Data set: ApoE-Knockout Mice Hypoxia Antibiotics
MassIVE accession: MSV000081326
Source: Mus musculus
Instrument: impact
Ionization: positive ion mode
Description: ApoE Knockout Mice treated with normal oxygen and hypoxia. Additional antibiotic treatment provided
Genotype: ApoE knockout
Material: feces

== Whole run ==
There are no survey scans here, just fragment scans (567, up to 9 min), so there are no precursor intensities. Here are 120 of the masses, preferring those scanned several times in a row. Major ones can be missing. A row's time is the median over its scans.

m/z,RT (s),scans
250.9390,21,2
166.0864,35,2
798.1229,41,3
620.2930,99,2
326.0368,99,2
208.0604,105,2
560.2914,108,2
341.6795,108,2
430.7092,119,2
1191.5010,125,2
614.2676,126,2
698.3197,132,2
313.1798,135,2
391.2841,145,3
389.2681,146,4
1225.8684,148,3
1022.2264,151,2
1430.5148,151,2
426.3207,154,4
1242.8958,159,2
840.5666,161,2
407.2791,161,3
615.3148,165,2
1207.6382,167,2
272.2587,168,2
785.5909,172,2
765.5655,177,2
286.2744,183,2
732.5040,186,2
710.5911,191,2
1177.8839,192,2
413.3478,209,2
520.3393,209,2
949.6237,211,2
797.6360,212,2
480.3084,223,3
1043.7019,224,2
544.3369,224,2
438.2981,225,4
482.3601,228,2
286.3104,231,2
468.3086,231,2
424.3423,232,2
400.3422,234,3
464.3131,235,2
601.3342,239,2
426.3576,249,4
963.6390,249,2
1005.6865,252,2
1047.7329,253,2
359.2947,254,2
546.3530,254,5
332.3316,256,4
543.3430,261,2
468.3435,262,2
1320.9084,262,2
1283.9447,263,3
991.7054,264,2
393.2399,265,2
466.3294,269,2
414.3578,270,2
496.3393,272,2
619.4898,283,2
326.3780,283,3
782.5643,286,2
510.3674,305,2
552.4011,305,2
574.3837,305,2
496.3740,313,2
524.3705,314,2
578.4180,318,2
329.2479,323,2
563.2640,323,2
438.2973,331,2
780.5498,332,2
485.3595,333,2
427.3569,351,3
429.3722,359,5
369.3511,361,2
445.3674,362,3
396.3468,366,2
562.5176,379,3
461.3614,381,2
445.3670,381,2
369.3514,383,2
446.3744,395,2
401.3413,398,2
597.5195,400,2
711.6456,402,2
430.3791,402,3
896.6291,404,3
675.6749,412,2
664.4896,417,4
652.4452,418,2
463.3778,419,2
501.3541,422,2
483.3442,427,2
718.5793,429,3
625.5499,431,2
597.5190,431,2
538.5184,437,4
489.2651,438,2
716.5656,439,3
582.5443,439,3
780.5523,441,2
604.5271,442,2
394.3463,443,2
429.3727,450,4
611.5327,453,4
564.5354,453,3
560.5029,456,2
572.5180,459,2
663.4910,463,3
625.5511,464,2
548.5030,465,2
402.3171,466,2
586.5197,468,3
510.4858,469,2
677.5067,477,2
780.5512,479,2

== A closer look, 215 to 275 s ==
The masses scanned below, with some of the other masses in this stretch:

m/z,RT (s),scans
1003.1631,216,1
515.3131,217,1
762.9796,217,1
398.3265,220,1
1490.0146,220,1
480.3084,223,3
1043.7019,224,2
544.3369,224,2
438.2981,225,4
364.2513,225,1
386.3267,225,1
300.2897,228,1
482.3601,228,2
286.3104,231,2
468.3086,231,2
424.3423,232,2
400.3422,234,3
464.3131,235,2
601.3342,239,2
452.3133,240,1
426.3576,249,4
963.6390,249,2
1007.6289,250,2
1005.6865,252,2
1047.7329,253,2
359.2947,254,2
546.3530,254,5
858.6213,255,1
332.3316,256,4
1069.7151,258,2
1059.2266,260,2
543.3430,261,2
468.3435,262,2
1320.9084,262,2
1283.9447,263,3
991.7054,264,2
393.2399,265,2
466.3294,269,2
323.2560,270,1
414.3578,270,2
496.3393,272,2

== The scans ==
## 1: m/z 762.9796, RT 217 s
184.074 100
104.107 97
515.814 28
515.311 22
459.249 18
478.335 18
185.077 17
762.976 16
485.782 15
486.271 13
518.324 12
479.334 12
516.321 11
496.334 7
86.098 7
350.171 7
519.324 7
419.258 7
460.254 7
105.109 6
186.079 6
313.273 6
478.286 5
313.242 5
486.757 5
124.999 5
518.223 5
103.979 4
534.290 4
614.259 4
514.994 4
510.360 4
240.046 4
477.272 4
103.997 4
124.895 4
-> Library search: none. Formula: undetermined. Small ions: 104.107 C5H14NO+, 86.098 C5H12N+. Often a marker: 104.107 (choline); isomers are possible.

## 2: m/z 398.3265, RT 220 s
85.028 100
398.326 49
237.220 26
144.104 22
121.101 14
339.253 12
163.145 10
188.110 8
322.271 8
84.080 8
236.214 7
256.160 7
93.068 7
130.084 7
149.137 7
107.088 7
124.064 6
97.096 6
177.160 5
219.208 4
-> Ion formula C23H44NO4+; adduct and structure open. This scan alone may not settle the call. Confidence 0.98.
Peak assignments:
  84.080 C5H10N+
  85.028 C4H5O2+
  121.101 C9H13+
  237.220 C16H29O+
  339.253 C20H35O4+ (loss of C3H9N)
  398.326 C23H44NO4+ precursor

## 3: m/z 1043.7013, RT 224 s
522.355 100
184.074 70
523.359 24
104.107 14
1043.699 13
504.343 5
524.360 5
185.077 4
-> Ion formula C52H105N2O14P2+; adduct and structure open. Some main peaks are unassigned, so the spectrum may be mixed.

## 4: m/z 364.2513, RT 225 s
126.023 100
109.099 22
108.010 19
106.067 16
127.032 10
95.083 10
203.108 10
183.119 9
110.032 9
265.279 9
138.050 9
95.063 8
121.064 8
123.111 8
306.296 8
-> [M+H]+ of C18H37NO4S; probably Tau-C16:0, CCCCCCCCCCCCCCCC(=O)NCCS(=O)(=O)O or a near isomer. Confidence 0.84. Class: Fatty Acyls.
Candidates for C18H37NO4S [M+H]+, with the chance of each:
  Tau-C16:0, CCCCCCCCCCCCCCCC(=O)NCCS(=O)(=O)O: 50%
  none of these: 50%
Peak assignments:
  106.067 C4H12NS+
  108.010 C2H6NO2S+
  121.064 C8H9O+
  126.023 C2H8NO3S+
  203.108 C10H19O2S+

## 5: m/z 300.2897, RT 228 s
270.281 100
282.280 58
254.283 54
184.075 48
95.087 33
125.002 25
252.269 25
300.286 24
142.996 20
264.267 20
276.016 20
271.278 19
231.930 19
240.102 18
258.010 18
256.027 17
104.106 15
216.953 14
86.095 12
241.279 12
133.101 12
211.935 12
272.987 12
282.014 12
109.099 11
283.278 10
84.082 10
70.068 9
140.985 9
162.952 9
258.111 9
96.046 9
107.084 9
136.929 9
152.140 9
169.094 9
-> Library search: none. Candidate ion formulas, none certain: C18H38NO2+ 0.82. If right, neutral C18H37NO2, [M+H]+. Assuming C18H38NO2+: assigned product ions: 282.280 C18H36NO+, 270.281 C17H36NO+, 264.267 C18H34N+, 254.283 C17H36N+, 252.269 C17H34N+, 133.101 C10H13+, 104.106 C5H14NO+, 86.095 C5H12N+, 84.082 C5H10N+. Precursor loses H2O to 282.280, CH2O to 270.281.

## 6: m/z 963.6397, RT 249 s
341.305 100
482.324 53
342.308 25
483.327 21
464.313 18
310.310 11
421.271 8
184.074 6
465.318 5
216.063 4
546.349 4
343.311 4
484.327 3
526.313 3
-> Ion formula C46H97N2O14P2+; adduct and structure open. Confidence 0.95. Class: Glycerophospholipids.
Peak assignments:
  184.074 C5H15NO4P+
  216.063 C5H15NO6P+
  310.310 C20H40NO+
  341.305 C21H41O3+

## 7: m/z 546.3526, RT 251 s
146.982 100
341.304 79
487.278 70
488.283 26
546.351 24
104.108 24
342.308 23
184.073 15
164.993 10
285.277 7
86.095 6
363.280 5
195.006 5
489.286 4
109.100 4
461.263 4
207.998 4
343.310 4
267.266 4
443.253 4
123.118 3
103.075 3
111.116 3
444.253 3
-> Tentative: LPC 18:0 (C26H54NO7P, [M+Na]+). Compound class: lysophosphatidylcholine.
Peak assignments:
  104.108 C5H14NO+
  109.100 C8H13+
  111.116 C8H15+
  146.982 C2H5NaO4P+
  341.304 C21H41O3+
  443.253 C21H41NaO6P+
  487.278 C23H45NaO7P+ (loss of C3H9N)
  546.351 C26H54NNaO7P+ precursor

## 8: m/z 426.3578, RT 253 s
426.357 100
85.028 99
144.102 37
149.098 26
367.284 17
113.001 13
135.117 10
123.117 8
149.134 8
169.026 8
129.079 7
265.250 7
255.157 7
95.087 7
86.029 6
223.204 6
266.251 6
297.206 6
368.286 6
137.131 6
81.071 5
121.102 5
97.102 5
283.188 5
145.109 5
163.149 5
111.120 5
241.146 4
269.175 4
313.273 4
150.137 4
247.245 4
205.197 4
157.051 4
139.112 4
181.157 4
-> Level 3: CAR 18:1 | C25H47NO4 | [M+H]+.
Peak assignments:
  81.071 C6H9+
  85.028 C4H5O2+
  95.087 C7H11+
  97.102 C7H13+
  121.102 C9H13+
  123.117 C9H15+
  135.117 C10H15+
  137.131 C10H17+
  139.112 C9H15O+
  144.102 C7H14NO2+
  163.149 C12H19+
  269.175 C15H25O4+
  283.188 C16H27O4+
  297.206 C17H29O4+
  313.273 C19H37O3+
  367.284 C22H39O4+ (loss of C3H9N)
  426.357 C25H48NO4+ precursor

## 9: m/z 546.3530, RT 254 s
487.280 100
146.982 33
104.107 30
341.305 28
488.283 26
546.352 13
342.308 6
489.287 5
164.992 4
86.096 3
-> LPC 18:0, C26H54NO7P, [M+Na]+ (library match). Branching and the place of the chain on the backbone are not determined.
Peak assignments:
  86.096 C5H12N+
  104.107 C5H14NO+
  146.982 C2H5NaO4P+
  341.305 C21H41O3+
  487.280 C23H45NaO7P+ (loss of C3H9N)
  546.352 C26H54NNaO7P+ precursor

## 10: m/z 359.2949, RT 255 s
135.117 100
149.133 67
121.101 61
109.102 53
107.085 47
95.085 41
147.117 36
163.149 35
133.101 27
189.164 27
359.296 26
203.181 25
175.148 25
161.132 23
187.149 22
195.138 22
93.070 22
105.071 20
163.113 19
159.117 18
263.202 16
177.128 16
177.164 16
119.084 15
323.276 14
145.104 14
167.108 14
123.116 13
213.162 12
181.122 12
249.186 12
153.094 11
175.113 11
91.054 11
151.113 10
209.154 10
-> Ion formula C24H39O2+; adduct and structure open. Confidence 1.00. Class: Steroids and steroid derivatives.
Peak assignments:
  91.054 C7H7+
  93.070 C7H9+
  95.085 C7H11+
  105.071 C8H9+
  107.085 C8H11+
  109.102 C8H13+
  119.084 C9H11+
  121.101 C9H13+
  123.116 C9H15+
  133.101 C10H13+
  135.117 C10H15+
  147.117 C11H15+
  149.133 C11H17+
  151.113 C10H15O+
  159.117 C12H15+
  161.132 C12H17+
  163.113 C11H15O+
  163.149 C12H19+
  167.108 C10H15O2+
  175.113 C12H15O+
  175.148 C13H19+
  177.128 C12H17O+
  177.164 C13H21+
  181.122 C11H17O2+
  187.149 C14H19+
  189.164 C14H21+
  195.138 C12H19O2+
  203.181 C15H23+
  209.154 C13H21O2+
  249.186 C16H25O2+
  263.202 C17H27O2+ (loss of C7H12)
  359.296 C24H39O2+ precursor

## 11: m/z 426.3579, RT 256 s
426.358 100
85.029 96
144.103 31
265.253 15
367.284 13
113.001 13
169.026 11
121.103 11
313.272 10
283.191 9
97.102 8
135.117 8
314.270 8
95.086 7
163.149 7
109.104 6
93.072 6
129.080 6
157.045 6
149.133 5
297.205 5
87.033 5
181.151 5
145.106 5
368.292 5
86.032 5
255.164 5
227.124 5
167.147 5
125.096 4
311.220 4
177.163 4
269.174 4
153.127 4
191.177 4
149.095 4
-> Level 3: CAR 18:1 | C25H47NO4 | [M+H]+.
Peak assignments:
  85.029 C4H5O2+
  95.086 C7H11+
  97.102 C7H13+
  125.096 C8H13O+
  135.117 C10H15+
  149.133 C11H17+
  163.149 C12H19+
  265.253 C18H33O+
  283.191 C16H27O4+
  297.205 C17H29O4+
  311.220 C18H31O4+
  313.272 C19H37O3+
  314.270 C18H36NO3+
  367.284 C22H39O4+ (loss of C3H9N)
  426.358 C25H48NO4+ precursor

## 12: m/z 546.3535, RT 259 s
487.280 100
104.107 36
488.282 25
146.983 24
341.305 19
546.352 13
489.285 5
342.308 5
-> Lipid LPC 18:0 (C26H54NO7P, [M+Na]+), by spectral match. Branching and the place of the chain on the backbone are not determined. Compound class: lysophosphatidylcholine.
Peak assignments:
  104.107 C5H14NO+
  146.983 C2H5NaO4P+
  341.305 C21H41O3+
  487.280 C23H45NaO7P+ (loss of C3H9N)
  546.352 C26H54NNaO7P+ precursor

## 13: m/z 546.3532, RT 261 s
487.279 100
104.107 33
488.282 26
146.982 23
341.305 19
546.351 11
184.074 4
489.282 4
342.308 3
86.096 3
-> Lipid LPC 18:0 (C26H54NO7P, [M+Na]+), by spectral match. Belongs to lysophosphatidylcholine.
Peak assignments:
  86.096 C5H12N+
  104.107 C5H14NO+
  146.982 C2H5NaO4P+
  341.305 C21H41O3+
  487.279 C23H45NaO7P+ (loss of C3H9N)
  546.351 C26H54NNaO7P+ precursor

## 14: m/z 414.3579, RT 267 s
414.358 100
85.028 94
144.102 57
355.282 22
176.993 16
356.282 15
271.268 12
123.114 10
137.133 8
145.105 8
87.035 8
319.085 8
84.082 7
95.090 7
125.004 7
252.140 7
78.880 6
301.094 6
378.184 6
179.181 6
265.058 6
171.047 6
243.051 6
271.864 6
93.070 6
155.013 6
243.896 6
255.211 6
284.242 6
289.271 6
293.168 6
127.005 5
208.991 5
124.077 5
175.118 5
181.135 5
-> [M+H]+ of CAR 17:0, C24H47NO4 (rule-based lipid annotation). Branching and the place of the chain on the backbone are not determined.
Peak assignments:
  84.082 C5H10N+
  85.028 C4H5O2+
  93.070 C7H9+
  137.133 C10H17+
  144.102 C7H14NO2+
  179.181 C13H23+
  355.282 C21H39O4+ (loss of C3H9N)
  356.282 C20H38NO4+ (loss of C4H10)
  414.358 C24H48NO4+ precursor

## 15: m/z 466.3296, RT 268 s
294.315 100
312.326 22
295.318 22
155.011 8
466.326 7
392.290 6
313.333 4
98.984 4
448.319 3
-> C23H49NO6P+; most likely C23H48NO6P as [M+H]+. No structure assigned. Confidence 0.98. Class: Glycerophospholipids.
Candidates for C23H48NO6P [M+H]+, with the chance of each:
  CCCCCCCCC=CCCCCCCCCNCCOP(=O)(O)OCC(O)CO (in silico): 9%
  none of these: 91%
Peak assignments:
  155.011 C3H8O5P+
  294.315 C20H40N+
  312.326 C20H42NO+
  392.290 C20H43NO4P+ (loss of C3H6O2)
  466.326 C23H49NO6P+ precursor

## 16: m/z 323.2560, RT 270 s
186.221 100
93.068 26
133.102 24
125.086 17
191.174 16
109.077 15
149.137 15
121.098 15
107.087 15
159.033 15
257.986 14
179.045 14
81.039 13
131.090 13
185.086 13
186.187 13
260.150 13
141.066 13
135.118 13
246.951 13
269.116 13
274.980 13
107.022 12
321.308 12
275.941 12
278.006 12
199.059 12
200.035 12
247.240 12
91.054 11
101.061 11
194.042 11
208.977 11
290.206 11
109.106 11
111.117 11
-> Tentative composition C18H36NaO3+. This ion alone may not settle the call. Some main peaks are unassigned, so the spectrum may be mixed.

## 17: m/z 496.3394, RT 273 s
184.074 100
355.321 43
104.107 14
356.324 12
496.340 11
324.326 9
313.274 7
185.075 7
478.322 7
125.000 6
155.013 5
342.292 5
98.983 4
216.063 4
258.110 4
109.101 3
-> Ion formula C24H51NO7P+; adduct and structure open. Confidence 1.00. Class: Glycerophospholipids.
Peak assignments:
  98.983 H4O4P+
  104.107 C5H14NO+
  125.000 C2H6O4P+
  184.074 C5H15NO4P+
  216.063 C5H15NO6P+
  258.110 C8H21NO6P+
  313.274 C19H37O3+
  324.326 C21H42NO+
  355.321 C22H43O3+
  496.340 C24H51NO7P+ precursor

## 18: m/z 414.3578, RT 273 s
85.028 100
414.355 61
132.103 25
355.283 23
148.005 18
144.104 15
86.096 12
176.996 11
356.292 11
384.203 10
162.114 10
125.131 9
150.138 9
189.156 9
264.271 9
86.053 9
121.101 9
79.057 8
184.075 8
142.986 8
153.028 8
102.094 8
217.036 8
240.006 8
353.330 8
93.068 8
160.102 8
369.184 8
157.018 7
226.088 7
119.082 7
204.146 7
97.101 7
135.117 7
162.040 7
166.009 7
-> Tentative composition C24H48NO4+. Confidence 0.80. Class: Fatty Acyls.
Peak assignments:
  85.028 C4H5O2+
  86.096 C5H12N+
  97.101 C7H13+
  121.101 C9H13+
  132.103 C6H14NO2+
  135.117 C10H15+
  355.283 C21H39O4+ (loss of C3H9N)
  414.355 C24H48NO4+ precursor

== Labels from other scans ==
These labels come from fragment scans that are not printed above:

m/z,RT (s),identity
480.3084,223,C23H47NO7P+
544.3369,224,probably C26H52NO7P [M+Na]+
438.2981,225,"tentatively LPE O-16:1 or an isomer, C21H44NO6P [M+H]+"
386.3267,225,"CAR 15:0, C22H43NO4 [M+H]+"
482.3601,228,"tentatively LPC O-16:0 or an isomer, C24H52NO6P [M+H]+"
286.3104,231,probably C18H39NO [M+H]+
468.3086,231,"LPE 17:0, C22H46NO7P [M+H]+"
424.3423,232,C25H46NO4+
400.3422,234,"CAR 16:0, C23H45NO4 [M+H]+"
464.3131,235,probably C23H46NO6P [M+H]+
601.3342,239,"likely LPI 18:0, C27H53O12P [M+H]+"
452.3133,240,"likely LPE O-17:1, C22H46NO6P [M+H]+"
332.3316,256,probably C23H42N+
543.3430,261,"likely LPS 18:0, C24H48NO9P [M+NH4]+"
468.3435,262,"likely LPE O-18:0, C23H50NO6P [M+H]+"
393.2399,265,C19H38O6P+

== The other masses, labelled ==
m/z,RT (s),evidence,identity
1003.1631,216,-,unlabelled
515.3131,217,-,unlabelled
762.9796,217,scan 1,unlabelled
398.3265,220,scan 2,probably C23H44NO4+
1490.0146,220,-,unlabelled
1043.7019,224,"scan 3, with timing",probably [2M+H]+ of the molecule that gives 544.3369 (C26H52NO7P)
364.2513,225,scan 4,"likely Tau-C16:0 or an isomer, C18H37NO4S [M+H]+"
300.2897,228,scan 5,unlabelled
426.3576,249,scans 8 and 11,"CAR 18:1, C25H47NO4 [M+H]+"
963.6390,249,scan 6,C46H97N2O14P2+
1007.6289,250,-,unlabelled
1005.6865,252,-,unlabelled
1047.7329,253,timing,probably [2M+H]+ of the molecule that gives 546.3530 (putatively LPC 18:0)
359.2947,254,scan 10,C24H39O2+
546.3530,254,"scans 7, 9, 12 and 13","putatively LPC 18:0, C26H54NO7P [M+Na]+"
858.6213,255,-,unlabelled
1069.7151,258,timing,probably [2M+Na]+ of the molecule that gives 546.3530 (putatively LPC 18:0)
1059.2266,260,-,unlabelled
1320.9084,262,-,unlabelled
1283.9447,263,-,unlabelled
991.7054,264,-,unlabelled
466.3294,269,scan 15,probably C23H48NO6P [M+H]+
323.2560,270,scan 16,tentatively C18H36NaO3+ (the spectrum may be mixed)
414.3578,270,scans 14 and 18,"CAR 17:0, C24H47NO4 [M+H]+"
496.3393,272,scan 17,C24H51NO7P+

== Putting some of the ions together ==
- At 224 s, 2 masses probably come from one molecule, C26H52NO7P: 544.3369 [M+Na]+ and 1043.7019 [2M+H]+.
- At 254 s, 3 masses probably come from one molecule, putatively LPC 18:0 (C26H54NO7P): 546.3530 [M+Na]+, 1047.7329 [2M+H]+ and 1069.7151 [2M+Na]+.